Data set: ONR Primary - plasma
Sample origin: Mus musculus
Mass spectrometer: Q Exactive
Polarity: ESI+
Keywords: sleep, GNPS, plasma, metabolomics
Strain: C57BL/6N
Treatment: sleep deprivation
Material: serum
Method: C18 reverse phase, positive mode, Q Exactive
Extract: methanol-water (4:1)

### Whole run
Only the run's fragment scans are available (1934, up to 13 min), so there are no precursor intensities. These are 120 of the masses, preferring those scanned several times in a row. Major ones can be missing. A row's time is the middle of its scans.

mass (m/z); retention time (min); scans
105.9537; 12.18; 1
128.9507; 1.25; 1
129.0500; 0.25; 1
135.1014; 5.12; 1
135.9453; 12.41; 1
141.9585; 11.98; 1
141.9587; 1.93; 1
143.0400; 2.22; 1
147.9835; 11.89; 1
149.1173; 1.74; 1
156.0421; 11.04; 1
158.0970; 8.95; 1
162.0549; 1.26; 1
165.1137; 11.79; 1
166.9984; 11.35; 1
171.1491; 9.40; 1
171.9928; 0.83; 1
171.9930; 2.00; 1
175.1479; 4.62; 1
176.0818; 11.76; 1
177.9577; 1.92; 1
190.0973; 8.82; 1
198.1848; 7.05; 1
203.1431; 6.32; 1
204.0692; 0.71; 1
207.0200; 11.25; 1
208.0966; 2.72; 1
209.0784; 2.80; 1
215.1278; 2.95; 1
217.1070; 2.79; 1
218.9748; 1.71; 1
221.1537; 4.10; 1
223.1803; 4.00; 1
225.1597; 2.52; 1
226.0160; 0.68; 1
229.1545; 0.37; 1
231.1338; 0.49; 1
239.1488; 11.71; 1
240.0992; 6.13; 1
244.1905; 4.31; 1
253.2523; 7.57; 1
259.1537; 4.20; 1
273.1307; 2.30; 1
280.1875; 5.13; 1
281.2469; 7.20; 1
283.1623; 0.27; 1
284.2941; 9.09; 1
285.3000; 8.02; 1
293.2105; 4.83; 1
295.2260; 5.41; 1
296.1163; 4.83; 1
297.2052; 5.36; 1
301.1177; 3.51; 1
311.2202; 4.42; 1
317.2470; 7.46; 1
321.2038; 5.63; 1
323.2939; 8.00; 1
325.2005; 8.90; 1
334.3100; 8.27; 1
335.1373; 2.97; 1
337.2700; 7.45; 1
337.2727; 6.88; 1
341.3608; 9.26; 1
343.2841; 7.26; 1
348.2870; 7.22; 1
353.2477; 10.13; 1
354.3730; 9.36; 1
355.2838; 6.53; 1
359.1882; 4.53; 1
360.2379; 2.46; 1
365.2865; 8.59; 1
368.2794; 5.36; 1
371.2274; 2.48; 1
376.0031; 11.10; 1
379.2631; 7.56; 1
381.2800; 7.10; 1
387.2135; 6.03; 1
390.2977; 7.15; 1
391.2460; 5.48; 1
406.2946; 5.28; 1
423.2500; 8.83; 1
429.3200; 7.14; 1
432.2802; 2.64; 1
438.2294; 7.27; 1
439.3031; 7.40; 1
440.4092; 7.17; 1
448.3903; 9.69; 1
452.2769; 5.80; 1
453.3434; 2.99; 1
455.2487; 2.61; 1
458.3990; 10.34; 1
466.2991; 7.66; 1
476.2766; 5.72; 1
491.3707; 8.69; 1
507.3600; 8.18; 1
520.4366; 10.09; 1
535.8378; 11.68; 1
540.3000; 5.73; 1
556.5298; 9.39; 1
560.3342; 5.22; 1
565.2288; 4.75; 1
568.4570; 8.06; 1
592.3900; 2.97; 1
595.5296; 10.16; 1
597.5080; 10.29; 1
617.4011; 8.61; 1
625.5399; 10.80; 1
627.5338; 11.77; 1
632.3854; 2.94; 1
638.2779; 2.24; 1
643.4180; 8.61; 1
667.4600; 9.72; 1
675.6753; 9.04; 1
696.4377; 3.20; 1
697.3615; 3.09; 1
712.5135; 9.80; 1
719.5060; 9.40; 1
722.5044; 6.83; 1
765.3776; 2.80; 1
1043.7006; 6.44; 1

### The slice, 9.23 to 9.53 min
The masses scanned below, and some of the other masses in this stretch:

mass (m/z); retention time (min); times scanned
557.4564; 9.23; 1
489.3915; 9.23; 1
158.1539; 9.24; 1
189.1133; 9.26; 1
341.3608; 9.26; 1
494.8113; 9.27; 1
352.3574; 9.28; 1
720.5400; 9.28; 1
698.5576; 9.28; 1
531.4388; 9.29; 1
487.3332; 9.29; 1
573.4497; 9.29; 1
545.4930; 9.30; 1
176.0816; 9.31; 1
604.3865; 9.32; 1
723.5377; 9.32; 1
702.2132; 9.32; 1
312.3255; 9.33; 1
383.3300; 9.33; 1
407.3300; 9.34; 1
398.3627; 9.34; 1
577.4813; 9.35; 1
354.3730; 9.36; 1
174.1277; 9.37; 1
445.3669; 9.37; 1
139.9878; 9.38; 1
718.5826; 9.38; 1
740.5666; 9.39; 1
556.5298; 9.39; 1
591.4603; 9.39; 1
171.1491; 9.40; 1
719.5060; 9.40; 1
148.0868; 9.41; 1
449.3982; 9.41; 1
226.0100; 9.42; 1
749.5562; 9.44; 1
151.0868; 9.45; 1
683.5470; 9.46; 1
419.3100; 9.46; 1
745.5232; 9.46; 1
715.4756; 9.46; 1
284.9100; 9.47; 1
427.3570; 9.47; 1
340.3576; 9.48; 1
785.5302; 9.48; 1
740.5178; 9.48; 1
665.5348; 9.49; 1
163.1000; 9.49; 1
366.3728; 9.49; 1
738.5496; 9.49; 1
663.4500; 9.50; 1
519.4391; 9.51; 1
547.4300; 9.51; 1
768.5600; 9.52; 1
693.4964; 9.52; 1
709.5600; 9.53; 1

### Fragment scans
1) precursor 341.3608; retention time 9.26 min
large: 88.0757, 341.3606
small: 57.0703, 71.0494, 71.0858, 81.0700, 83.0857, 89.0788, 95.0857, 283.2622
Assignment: Ion C22H46NO+, likely [M+H]+ of C22H45NO; structure open. The selected precursor is its M+1 isotope peak. (p = 0.84)

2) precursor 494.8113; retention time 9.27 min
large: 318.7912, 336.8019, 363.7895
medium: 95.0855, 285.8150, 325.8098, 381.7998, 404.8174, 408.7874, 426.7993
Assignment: Likely inorganic or metal-containing ion. (p = 0.80)

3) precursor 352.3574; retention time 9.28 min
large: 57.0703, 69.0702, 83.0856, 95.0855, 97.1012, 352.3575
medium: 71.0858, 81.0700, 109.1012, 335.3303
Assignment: Ion C23H46NO+, likely [M+H]+ of C23H45NO; structure open. (p = 0.93). Likely class: Fatty Acyls.
Fragment ions:
- 352.3575: C23H46NO+ (precursor)
- 335.3303: C23H43O+ (NH3 lost)
- 109.1012: C8H13+
- 97.1012: C7H13+
- 95.0855: C7H11+
- 83.0856: C6H11+
- 81.0700: C6H9+
- 71.0858: C5H11+
- 69.0702: C5H9+
- 57.0703: C4H9+

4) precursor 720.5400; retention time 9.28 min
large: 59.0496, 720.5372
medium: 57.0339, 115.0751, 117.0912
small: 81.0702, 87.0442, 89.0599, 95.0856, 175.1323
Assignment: A weak lead: HexCer 34:2;O2, C40H75NO8, [M+Na]+. This ion alone may not settle the call. (p = 0.51).
Fragment ions:
- 720.5372: C40H75NNaO8+ (precursor)
- 175.1323: C9H19O3+
- 117.0912: C6H13O2+
- 115.0751: C6H11O2+
- 95.0856: C7H11+
- 87.0442: C4H7O2+
- 81.0702: C6H9+
- 59.0496: C3H7O+
- 57.0339: C3H5O+

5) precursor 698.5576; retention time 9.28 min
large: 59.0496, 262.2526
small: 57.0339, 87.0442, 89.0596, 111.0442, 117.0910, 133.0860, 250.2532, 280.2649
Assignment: Elutes with scan 4, and together they fit one molecule, C40H75NO8, as [M+Na]+ there and [M+H]+ here. A weak lead: HexCer 34:2;O2, C40H75NO8, [M+H]+. (p = 0.57).
Fragment ions:
- 262.2526: C18H32N+
- 250.2532: C17H32N+
- 117.0910: C6H13O2+
- 111.0442: C6H7O2+
- 87.0442: C4H7O2+
- 59.0496: C3H7O+
- 57.0339: C3H5O+

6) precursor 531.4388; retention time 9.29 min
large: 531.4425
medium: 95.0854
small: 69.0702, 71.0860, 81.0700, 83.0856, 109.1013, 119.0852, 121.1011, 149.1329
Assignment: Best ion formula, uncertain: C34H59O4+. This scan alone may not settle the call. (p = 0.67).
Fragment ions:
- 531.4425: C34H59O4+ (precursor)
- 149.1329: C11H17+
- 121.1011: C9H13+
- 119.0852: C9H11+
- 109.1013: C8H13+
- 95.0854: C7H11+
- 83.0856: C6H11+
- 81.0700: C6H9+
- 71.0860: C5H11+
- 69.0702: C5H9+

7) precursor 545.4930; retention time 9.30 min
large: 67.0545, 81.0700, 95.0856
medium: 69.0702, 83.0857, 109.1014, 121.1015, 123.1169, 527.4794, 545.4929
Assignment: A weak lead: FA 36:3;O2, C36H66O4, [M+H-H2O]+. (p = 0.59).
Fragment ions:
- 545.4929: C36H65O3+ (precursor)
- 123.1169: C9H15+
- 121.1015: C9H13+
- 109.1014: C8H13+
- 95.0856: C7H11+
- 83.0857: C6H11+
- 81.0700: C6H9+
- 69.0702: C5H9+
- 67.0545: C5H7+

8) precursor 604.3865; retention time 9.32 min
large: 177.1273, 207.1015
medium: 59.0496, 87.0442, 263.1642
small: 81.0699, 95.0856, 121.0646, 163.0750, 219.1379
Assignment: Likely Cc1cc(CCC(=O)OCCOCCOCCOC(=O)CCc2cc(C)c(O)c(C(C)(C)C)c2)cc(C(C)(C)C)c1O (C34H50O8, [M+NH4]+). (p = 0.82). Likely class: Benzene and substituted derivatives.
Structure candidates for C34H50O8 [M+NH4]+, most likely first:
- Cc1cc(CCC(=O)OCCOCCOCCOC(=O)CCc2cc(C)c(O)c(C(C)(C)C)c2)cc(C(C)(C)C)c1O 82%
- something else 18%
Fragment ions:
- 263.1642: C16H23O3+ (*CCOC(=O)CCc1cc(C)c(O)c(C(C)(C)C)c1)
- 219.1379: C14H19O2+ (*C(=O)CCc1cc(C)c(O)c(C(C)(C)C)c1)
- 207.1015: C12H15O3+
- 177.1273: C12H17O+ (*Cc1cc(C)c(O)c(C(C)(C)C)c1)
- 163.0750: C10H11O2+
- 121.0646: C8H9O+
- 95.0856: C7H11+
- 87.0442: C4H7O2+
- 81.0699: C6H9+
- 59.0496: C3H7O+

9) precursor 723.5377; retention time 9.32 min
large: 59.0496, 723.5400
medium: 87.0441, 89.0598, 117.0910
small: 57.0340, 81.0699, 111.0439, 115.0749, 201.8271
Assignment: The ion is C40H76NaO9+. This ion alone may not settle the call. (p = 0.97).
Fragment ions:
- 723.5400: C40H76NaO9+ (precursor)
- 117.0910: C6H13O2+
- 115.0749: C6H11O2+
- 111.0439: C6H7O2+
- 87.0441: C4H7O2+
- 81.0699: C6H9+
- 59.0496: C3H7O+
- 57.0340: C3H5O+

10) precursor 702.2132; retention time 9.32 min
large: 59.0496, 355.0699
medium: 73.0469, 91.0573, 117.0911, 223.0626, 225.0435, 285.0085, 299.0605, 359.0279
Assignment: Likely siloxane background ion. (p = 0.95)

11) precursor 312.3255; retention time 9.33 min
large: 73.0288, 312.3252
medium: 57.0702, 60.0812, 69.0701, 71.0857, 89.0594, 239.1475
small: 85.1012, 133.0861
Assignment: Ion C20H42NO+, likely [M+H]+ of C20H41NO; structure open. This scan alone may not settle the call. (p = 0.89).
Structure candidates for C20H41NO [M+H]+, most likely first:
- 3,7,11,15-tetramethylhexadecanamide, CC(C)CCCC(C)CCCC(C)CCCC(C)CC(N)=O 14%
- something else 86%
Fragment ions:
- 312.3252: C20H42NO+ (precursor)
- 85.1012: C6H13+
- 71.0857: C5H11+
- 69.0701: C5H9+
- 60.0812: C3H10N+
- 57.0702: C4H9+

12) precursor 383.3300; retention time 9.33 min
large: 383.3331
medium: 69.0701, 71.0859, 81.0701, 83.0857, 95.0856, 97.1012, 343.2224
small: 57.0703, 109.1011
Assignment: Low-mass fragments fit 109.1011 C8H13+, 97.1012 C7H13+, 95.0856 C7H11+, 83.0857 C6H11+, 81.0701 C6H9+, 71.0859 C5H11+, 69.0701 C5H9+, 57.0703 C4H9+.

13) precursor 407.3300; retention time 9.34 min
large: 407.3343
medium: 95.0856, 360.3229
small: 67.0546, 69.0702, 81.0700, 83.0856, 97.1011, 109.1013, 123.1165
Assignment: Low-mass fragments fit 123.1165 C9H15+, 109.1013 C8H13+, 97.1011 C7H13+, 95.0856 C7H11+, 83.0856 C6H11+, 81.0700 C6H9+, 69.0702 C5H9+, 67.0546 C5H7+.

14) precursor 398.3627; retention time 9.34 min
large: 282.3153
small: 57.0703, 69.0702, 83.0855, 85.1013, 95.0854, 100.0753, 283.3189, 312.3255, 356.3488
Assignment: The ion is C24H48NO3+. (p = 0.99). Likely class: Carboxylic acids and derivatives.
Fragment ions:
- 312.3255: C20H42NO+ (C4H6O2 lost)
- 282.3153: C19H40N+
- 100.0753: C5H10NO+
- 95.0854: C7H11+
- 85.1013: C6H13+
- 83.0855: C6H11+
- 69.0702: C5H9+
- 57.0703: C4H9+

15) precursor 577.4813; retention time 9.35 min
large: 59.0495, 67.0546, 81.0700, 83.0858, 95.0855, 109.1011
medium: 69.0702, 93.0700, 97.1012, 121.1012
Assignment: Best ion formula, uncertain: C36H65O5+. This ion alone may not settle the call. (p = 0.65).
Fragment ions:
- 121.1012: C9H13+
- 109.1011: C8H13+
- 97.1012: C7H13+
- 95.0855: C7H11+
- 93.0700: C7H9+
- 83.0858: C6H11+
- 81.0700: C6H9+
- 69.0702: C5H9+
- 67.0546: C5H7+
- 59.0495: C3H7O+

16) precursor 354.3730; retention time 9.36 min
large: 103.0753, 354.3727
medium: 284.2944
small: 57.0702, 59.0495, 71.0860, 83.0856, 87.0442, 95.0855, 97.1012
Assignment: The ion is C23H48NO+.

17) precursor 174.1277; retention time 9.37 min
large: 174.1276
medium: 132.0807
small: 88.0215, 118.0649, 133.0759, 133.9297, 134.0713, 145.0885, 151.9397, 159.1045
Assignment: [M+H]+ of C12H15N; best candidate, uncertain: 2,2,4-Trimethyl-1,2-dihydroquinoline, CC1=CC(C)(C)Nc2ccccc21. (p = 0.62).
Structure candidates for C12H15N [M+H]+, most likely first:
- 2,2,4-Trimethyl-1,2-dihydroquinoline, CC1=CC(C)(C)Nc2ccccc21 62%
- something else 38%
Fragment ions:
- 174.1276: C12H16N+ (precursor)
- 159.1045: C11H13N+•
- 145.0885: C10H11N+•
- 132.0807: C9H10N+ (C3H6 lost)
- 118.0649: C8H8N+ (C4H8 lost)

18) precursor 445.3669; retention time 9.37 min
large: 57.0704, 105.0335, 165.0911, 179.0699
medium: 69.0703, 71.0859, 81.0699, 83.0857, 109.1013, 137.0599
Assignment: The ion is C29H49O3+. (p = 1.00). Likely class: Prenol lipids.
Fragment ions:
- 179.0699: C10H11O3+
- 165.0911: C10H13O2+
- 137.0599: C8H9O2+
- 109.1013: C8H13+
- 105.0335: C7H5O+
- 83.0857: C6H11+
- 81.0699: C6H9+
- 71.0859: C5H11+
- 69.0703: C5H9+
- 57.0704: C4H9+

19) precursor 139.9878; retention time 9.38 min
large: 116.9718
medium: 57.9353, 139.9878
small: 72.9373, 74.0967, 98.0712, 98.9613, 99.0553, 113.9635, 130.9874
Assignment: Likely nickel adduct ion: NiC4H6N2+. (p = 0.60)

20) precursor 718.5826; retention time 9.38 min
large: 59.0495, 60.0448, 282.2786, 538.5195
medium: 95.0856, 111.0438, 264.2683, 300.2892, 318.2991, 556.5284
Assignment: Ion C40H80NO9+, likely [M+H]+ of C40H79NO9; structure open. (p = 0.95).
Fragment ions:
- 556.5284: C34H70NO4+
- 538.5195: C34H68NO3+
- 318.2991: C18H40NO3+
- 300.2892: C18H38NO2+
- 282.2786: C18H36NO+
- 264.2683: C18H34N+
- 111.0438: C6H7O2+
- 95.0856: C7H11+
- 60.0448: C2H6NO+
- 59.0495: C3H7O+

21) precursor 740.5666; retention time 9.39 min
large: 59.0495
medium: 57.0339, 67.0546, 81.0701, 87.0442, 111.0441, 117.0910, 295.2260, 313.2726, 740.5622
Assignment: Elutes with scan 20, and together they fit one molecule, C40H79NO9, as [M+H]+ there and [M+Na]+ here. Likely the lipid HexCer 34:0;O3 (C40H79NO9, [M+Na]+). This ion alone may not settle the call. (p = 0.86).
Fragment ions:
- 740.5622: C40H79NNaO9+ (precursor)
- 313.2726: C19H37O3+
- 295.2260: C18H31O3+
- 117.0910: C6H13O2+
- 111.0441: C6H7O2+
- 87.0442: C4H7O2+
- 81.0701: C6H9+
- 67.0546: C5H7+
- 59.0495: C3H7O+
- 57.0339: C3H5O+

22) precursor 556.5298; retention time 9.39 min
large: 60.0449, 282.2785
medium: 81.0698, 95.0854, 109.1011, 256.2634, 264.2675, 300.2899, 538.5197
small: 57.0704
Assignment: The ion is C34H70NO4+. (p = 1.00). Likely class: Sphingolipids.
Fragment ions:
- 538.5197: C34H68NO3+ (H2O lost)
- 300.2899: C18H38NO2+
- 282.2785: C18H36NO+
- 264.2675: C18H34N+
- 256.2634: C16H34NO+
- 109.1011: C8H13+
- 95.0854: C7H11+
- 81.0698: C6H9+
- 60.0449: C2H6NO+
- 57.0704: C4H9+

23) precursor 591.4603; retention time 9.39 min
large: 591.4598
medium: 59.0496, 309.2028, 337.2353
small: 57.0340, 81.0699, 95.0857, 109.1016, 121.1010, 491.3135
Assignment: Best ion formula, uncertain: C34H64NaO6+. (p = 0.59).
Fragment ions:
- 591.4598: C34H64NaO6+ (precursor)
- 337.2353: C18H34NaO4+
- 309.2028: C16H30NaO4+
- 121.1010: C9H13+
- 109.1016: C8H13+
- 95.0857: C7H11+
- 81.0699: C6H9+
- 59.0496: C3H7O+
- 57.0340: C3H5O+

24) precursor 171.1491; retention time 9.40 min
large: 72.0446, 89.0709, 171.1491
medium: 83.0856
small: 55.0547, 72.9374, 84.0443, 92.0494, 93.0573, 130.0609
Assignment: [M+H]+ of C9H18N2O; best candidate, uncertain: 3-Cyclohexyl-1,1-dimethylurea, CN(C)C(=O)NC1CCCCC1. (p = 0.58).
Structure candidates for C9H18N2O [M+H]+, most likely first:
- 3-Cyclohexyl-1,1-dimethylurea, CN(C)C(=O)NC1CCCCC1 58%
- something else 42%
Fragment ions:
- 171.1491: C9H19N2O+ (precursor)
- 92.0494: C6H6N+
- 89.0709: C3H9N2O+ (C6H10 lost)
- 83.0856: C6H11+ (C3H8N2O lost)
- 72.0446: C3H6NO+ (C6H13N lost)
- 55.0547: C4H7+

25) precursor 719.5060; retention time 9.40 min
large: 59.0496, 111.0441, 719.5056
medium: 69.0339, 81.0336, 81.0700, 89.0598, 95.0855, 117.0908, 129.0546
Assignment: Low-mass fragments fit 129.0546 C6H9O3+, 117.0908 C6H13O2+, 111.0441 C6H7O2+, 95.0855 C7H11+, 89.0598 C4H9O2+, 81.0700 C6H9+, 81.0336 C5H5O+, 69.0339 C4H5O+, 59.0496 C3H7O+. Commonly read as 89.0598 (polyethylene glycol unit), though other structures fit. Tentative formulas, best first: C42H71O9+ 0.21.

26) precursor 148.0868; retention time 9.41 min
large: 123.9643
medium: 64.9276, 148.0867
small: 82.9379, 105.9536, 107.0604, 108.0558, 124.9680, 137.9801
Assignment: Best ion formula, uncertain: C8H10N3+. Possibly formed in the source. Some main peaks are unassigned, so the spectrum may be mixed.

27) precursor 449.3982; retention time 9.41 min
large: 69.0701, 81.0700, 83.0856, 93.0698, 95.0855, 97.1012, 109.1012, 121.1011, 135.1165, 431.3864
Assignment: The ion is C29H53O3+. (p = 0.99).
Fragment ions:
- 135.1165: C10H15+
- 121.1011: C9H13+
- 109.1012: C8H13+
- 97.1012: C7H13+
- 95.0855: C7H11+
- 93.0698: C7H9+
- 83.0856: C6H11+
- 81.0700: C6H9+
- 69.0701: C5H9+

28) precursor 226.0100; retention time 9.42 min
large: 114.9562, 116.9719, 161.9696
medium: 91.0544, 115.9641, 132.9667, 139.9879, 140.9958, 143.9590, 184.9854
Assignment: Likely inorganic or metal-containing ion. (p = 0.80)

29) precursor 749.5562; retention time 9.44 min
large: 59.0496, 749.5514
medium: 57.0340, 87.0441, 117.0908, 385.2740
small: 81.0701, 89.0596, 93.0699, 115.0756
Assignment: Tentative formulas, best first: C44H77O9+ 0.81. If right, neutral C44H76O9, [M+H]+. If C44H77O9+: peaks explained: 385.2740 C25H37O3+, 117.0908 C6H13O2+, 115.0756 C6H11O2+, 93.0699 C7H9+, 87.0441 C4H7O2+, 81.0701 C6H9+, 59.0496 C3H7O+, 57.0340 C3H5O+.

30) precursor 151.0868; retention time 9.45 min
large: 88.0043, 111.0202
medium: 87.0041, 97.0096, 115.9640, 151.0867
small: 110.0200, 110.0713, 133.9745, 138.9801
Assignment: Best ion formula, uncertain: C8H11N2O+. Some main peaks are unassigned, so the spectrum may be mixed.

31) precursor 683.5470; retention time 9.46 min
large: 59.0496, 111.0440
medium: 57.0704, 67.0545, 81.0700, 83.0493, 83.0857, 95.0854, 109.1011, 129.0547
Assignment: Low-mass fragments fit 129.0547 C6H9O3+, 111.0440 C6H7O2+, 109.1011 C8H13+, 95.0854 C7H11+, 83.0857 C6H11+, 83.0493 C5H7O+, 81.0700 C6H9+, 67.0545 C5H7+, 59.0496 C3H7O+, 57.0704 C4H9+. Tentative formulas, best first: C40H75O8+ 0.23.

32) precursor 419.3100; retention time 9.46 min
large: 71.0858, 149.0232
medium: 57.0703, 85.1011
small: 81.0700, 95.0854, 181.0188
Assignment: Low-mass fragments fit 95.0854 C7H11+, 85.1011 C6H13+, 81.0700 C6H9+, 71.0858 C5H11+, 57.0703 C4H9+.

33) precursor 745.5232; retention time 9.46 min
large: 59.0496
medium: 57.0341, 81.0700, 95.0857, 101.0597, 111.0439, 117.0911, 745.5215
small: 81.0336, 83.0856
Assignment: Tentative formulas, best first: C44H73O9+ 0.68. If right, neutral C44H72O9, [M+H]+. If C44H73O9+: assigned ions: 117.0911 C6H13O2+, 111.0439 C6H7O2+, 101.0597 C5H9O2+, 95.0857 C7H11+, 83.0856 C6H11+, 81.0700 C6H9+, 81.0336 C5H5O+, 59.0496 C3H7O+, 57.0341 C3H5O+.

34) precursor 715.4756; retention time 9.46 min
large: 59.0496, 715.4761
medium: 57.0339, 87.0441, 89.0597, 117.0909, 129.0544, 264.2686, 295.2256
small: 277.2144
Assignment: Low-mass fragments fit 129.0544 C6H9O3+, 117.0909 C6H13O2+, 89.0597 C4H9O2+, 87.0441 C4H7O2+, 59.0496 C3H7O+, 57.0339 C3H5O+. Commonly read as 89.0597 (polyethylene glycol unit), though other structures fit.

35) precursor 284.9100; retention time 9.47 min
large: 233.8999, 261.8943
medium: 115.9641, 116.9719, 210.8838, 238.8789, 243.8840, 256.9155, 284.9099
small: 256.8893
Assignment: Likely inorganic or metal-containing ion. (p = 0.80)

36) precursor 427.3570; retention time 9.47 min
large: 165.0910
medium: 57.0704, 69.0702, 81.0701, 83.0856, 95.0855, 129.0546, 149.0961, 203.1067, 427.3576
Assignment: Tentatively CC(C)=CCCC(C)=CCCC(C)CCCC1(C)CCc2c(C)c(O)c(C)c(C)c2O1 or a related isomer (C29H46O2, [M+H]+). (p = 0.51). Likely class: Prenol lipids.
Structure candidates for C29H46O2 [M+H]+, most likely first:
- CC(C)=CCCC(C)=CCCC(C)CCCC1(C)CCc2c(C)c(O)c(C)c(C)c2O1 29%
- something else 71%
Fragment ions:
- 427.3576: C29H47O2+ (precursor)
- 203.1067: C13H15O2+
- 165.0910: C10H13O2+
- 149.0961: C10H13O+
- 95.0855: C7H11+
- 83.0856: C6H11+
- 81.0701: C6H9+
- 69.0702: C5H9+
- 57.0704: C4H9+

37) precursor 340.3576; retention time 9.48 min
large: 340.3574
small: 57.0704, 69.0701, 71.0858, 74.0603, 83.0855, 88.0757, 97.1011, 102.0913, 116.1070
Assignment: Tentatively Docosanamide, CCCCCCCCCCCCCCCCCCCCCC(N)=O or a related isomer (C22H45NO, [M+H]+). (p = 0.65). Likely class: Fatty Acyls.
Fragment ions:
- 340.3574: C22H46NO+ (precursor)
- 116.1070: C6H14NO+
- 102.0913: C5H12NO+
- 97.1011: C7H13+
- 88.0757: C4H10NO+
- 83.0855: C6H11+
- 74.0603: C3H8NO+
- 71.0858: C5H11+
- 69.0701: C5H9+
- 57.0704: C4H9+

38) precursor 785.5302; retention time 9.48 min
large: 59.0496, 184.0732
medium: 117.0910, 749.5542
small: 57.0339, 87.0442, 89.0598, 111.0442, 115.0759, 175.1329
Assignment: Mass differences fit HCl to 749.5542. Low-mass fragments fit 117.0910 C6H13O2+, 115.0759 C6H11O2+, 111.0442 C6H7O2+, 89.0598 C4H9O2+, 87.0442 C4H7O2+, 59.0496 C3H7O+, 57.0339 C3H5O+.

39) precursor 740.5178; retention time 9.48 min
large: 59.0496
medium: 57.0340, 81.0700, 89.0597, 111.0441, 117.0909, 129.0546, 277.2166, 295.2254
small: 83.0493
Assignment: Low-mass fragments fit 129.0546 C6H9O3+, 117.0909 C6H13O2+, 111.0441 C6H7O2+, 89.0597 C4H9O2+, 83.0493 C5H7O+, 81.0700 C6H9+, 59.0496 C3H7O+, 57.0340 C3H5O+. Commonly read as 89.0597 (polyethylene glycol unit), though other structures fit.

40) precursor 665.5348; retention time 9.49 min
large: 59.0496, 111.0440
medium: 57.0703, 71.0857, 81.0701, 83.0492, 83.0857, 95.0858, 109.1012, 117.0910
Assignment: Tentative formulas, best first: C40H73O7+ 0.90. If right, neutral C40H72O7, [M+H]+. If C40H73O7+: assigned product ions: 117.0910 C6H13O2+, 111.0440 C6H7O2+, 109.1012 C8H13+, 95.0858 C7H11+, 83.0857 C6H11+, 83.0492 C5H7O+, 81.0701 C6H9+, 71.0857 C5H11+, 59.0496 C3H7O+, 57.0703 C4H9+. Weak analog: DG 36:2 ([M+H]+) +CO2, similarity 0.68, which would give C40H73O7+.

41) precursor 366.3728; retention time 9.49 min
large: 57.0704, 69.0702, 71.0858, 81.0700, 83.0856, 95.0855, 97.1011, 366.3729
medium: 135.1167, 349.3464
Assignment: Ion C24H48NO+, likely [M+H]+ of C24H47NO; structure open. (p = 0.95). Likely class: Fatty Acyls.
Fragment ions:
- 366.3729: C24H48NO+ (precursor)
- 349.3464: C24H45O+ (NH3 lost)
- 135.1167: C10H15+
- 97.1011: C7H13+
- 95.0855: C7H11+
- 83.0856: C6H11+
- 81.0700: C6H9+
- 71.0858: C5H11+
- 69.0702: C5H9+
- 57.0704: C4H9+

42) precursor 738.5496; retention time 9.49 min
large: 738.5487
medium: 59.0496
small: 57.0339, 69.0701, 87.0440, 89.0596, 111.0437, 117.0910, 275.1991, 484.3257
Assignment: Tentative formulas, best first: C42H76NO9+ 0.69. If right, neutral C42H75NO9, [M+H]+. If C42H76NO9+: peaks explained: 484.3257 C26H46NO7+, 117.0910 C6H13O2+, 111.0437 C6H7O2+, 87.0440 C4H7O2+, 69.0701 C5H9+, 59.0496 C3H7O+, 57.0339 C3H5O+.

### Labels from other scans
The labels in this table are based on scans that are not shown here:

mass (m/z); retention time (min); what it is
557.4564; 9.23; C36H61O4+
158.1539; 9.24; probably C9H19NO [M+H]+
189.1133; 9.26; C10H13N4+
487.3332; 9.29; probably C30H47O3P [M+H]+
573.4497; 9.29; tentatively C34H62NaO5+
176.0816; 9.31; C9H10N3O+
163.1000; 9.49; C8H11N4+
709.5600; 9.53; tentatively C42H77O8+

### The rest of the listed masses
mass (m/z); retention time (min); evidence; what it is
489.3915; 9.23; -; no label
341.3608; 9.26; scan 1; perhaps an isotope peak of C22H46NO+
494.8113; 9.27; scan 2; probably an inorganic or metal-containing ion
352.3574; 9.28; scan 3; probably C23H45NO [M+H]+
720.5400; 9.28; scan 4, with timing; probably [M+Na]+ of the molecule that gives 698.5576 (tentatively HexCer 34:2;O2)
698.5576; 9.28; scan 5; tentatively HexCer 34:2;O2, C40H75NO8 [M+H]+
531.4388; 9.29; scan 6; tentatively C34H59O4+
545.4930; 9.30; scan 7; tentatively FA 36:3;O2, C36H66O4 [M+H-H2O]+
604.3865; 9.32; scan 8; likely Cc1cc(CCC(=O)OCCOCCOCCOC(=O)CCc2cc(C)c(O)c(C(C)(C)C)c2)cc(C(C)(C)C)c1O, C34H50O8 [M+NH4]+, usually a lab contaminant
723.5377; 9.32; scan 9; probably C40H76NaO9+
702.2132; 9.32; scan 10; probably a siloxane background ion
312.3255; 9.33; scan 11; probably C20H41NO [M+H]+
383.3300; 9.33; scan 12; no label
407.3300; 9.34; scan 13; no label
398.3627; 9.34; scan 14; C24H48NO3+
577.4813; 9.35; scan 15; tentatively C36H65O5+
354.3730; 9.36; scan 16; probably C23H48NO+
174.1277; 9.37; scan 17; tentatively 2,2,4-Trimethyl-1,2-dihydroquinoline, C12H15N [M+H]+, usually a lab contaminant
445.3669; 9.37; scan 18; C29H49O3+
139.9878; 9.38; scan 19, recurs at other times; probably a nickel adduct ion (perhaps background, or a peak's tail)
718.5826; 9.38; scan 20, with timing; probably [M+H]+ of the molecule that gives 740.5666 (likely HexCer 34:0;O3)
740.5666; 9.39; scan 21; likely HexCer 34:0;O3, C40H79NO9 [M+Na]+
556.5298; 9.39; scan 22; C34H70NO4+
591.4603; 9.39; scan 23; tentatively C34H64NaO6+
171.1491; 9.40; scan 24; tentatively 3-Cyclohexyl-1,1-dimethylurea, C9H18N2O [M+H]+
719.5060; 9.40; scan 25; no label
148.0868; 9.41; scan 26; tentatively C8H10N3+ (the spectrum may be mixed)
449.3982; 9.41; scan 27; C29H53O3+
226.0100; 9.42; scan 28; probably an inorganic or metal-containing ion
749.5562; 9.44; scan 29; no label
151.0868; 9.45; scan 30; tentatively C8H11N2O+ (the spectrum may be mixed)
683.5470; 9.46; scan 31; no label
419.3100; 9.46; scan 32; no label
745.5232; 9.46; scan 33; no label
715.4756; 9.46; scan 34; no label
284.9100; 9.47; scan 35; probably an inorganic or metal-containing ion
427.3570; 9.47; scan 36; tentatively CC(C)=CCCC(C)=CCCC(C)CCCC1(C)CCc2c(C)c(O)c(C)c(C)c2O1 or an isomer, C29H46O2 [M+H]+
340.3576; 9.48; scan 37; tentatively Docosanamide or an isomer, C22H45NO [M+H]+, usually a lab contaminant
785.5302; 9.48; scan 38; no label
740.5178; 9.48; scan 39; no label
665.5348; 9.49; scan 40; no label
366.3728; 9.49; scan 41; probably C24H47NO [M+H]+
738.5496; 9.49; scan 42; no label
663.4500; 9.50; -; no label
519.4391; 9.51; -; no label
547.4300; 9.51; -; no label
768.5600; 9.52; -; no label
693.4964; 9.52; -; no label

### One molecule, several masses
- At 9.28 min, 2 masses probably come from one molecule, tentatively HexCer 34:2;O2 (C40H75NO8): 698.5576 [M+H]+ and 720.5400 [M+Na]+.
- At 9.39 min, 2 masses probably come from one molecule, likely HexCer 34:0;O3 (C40H79NO9): 740.5666 [M+Na]+ and 718.5826 [M+H]+.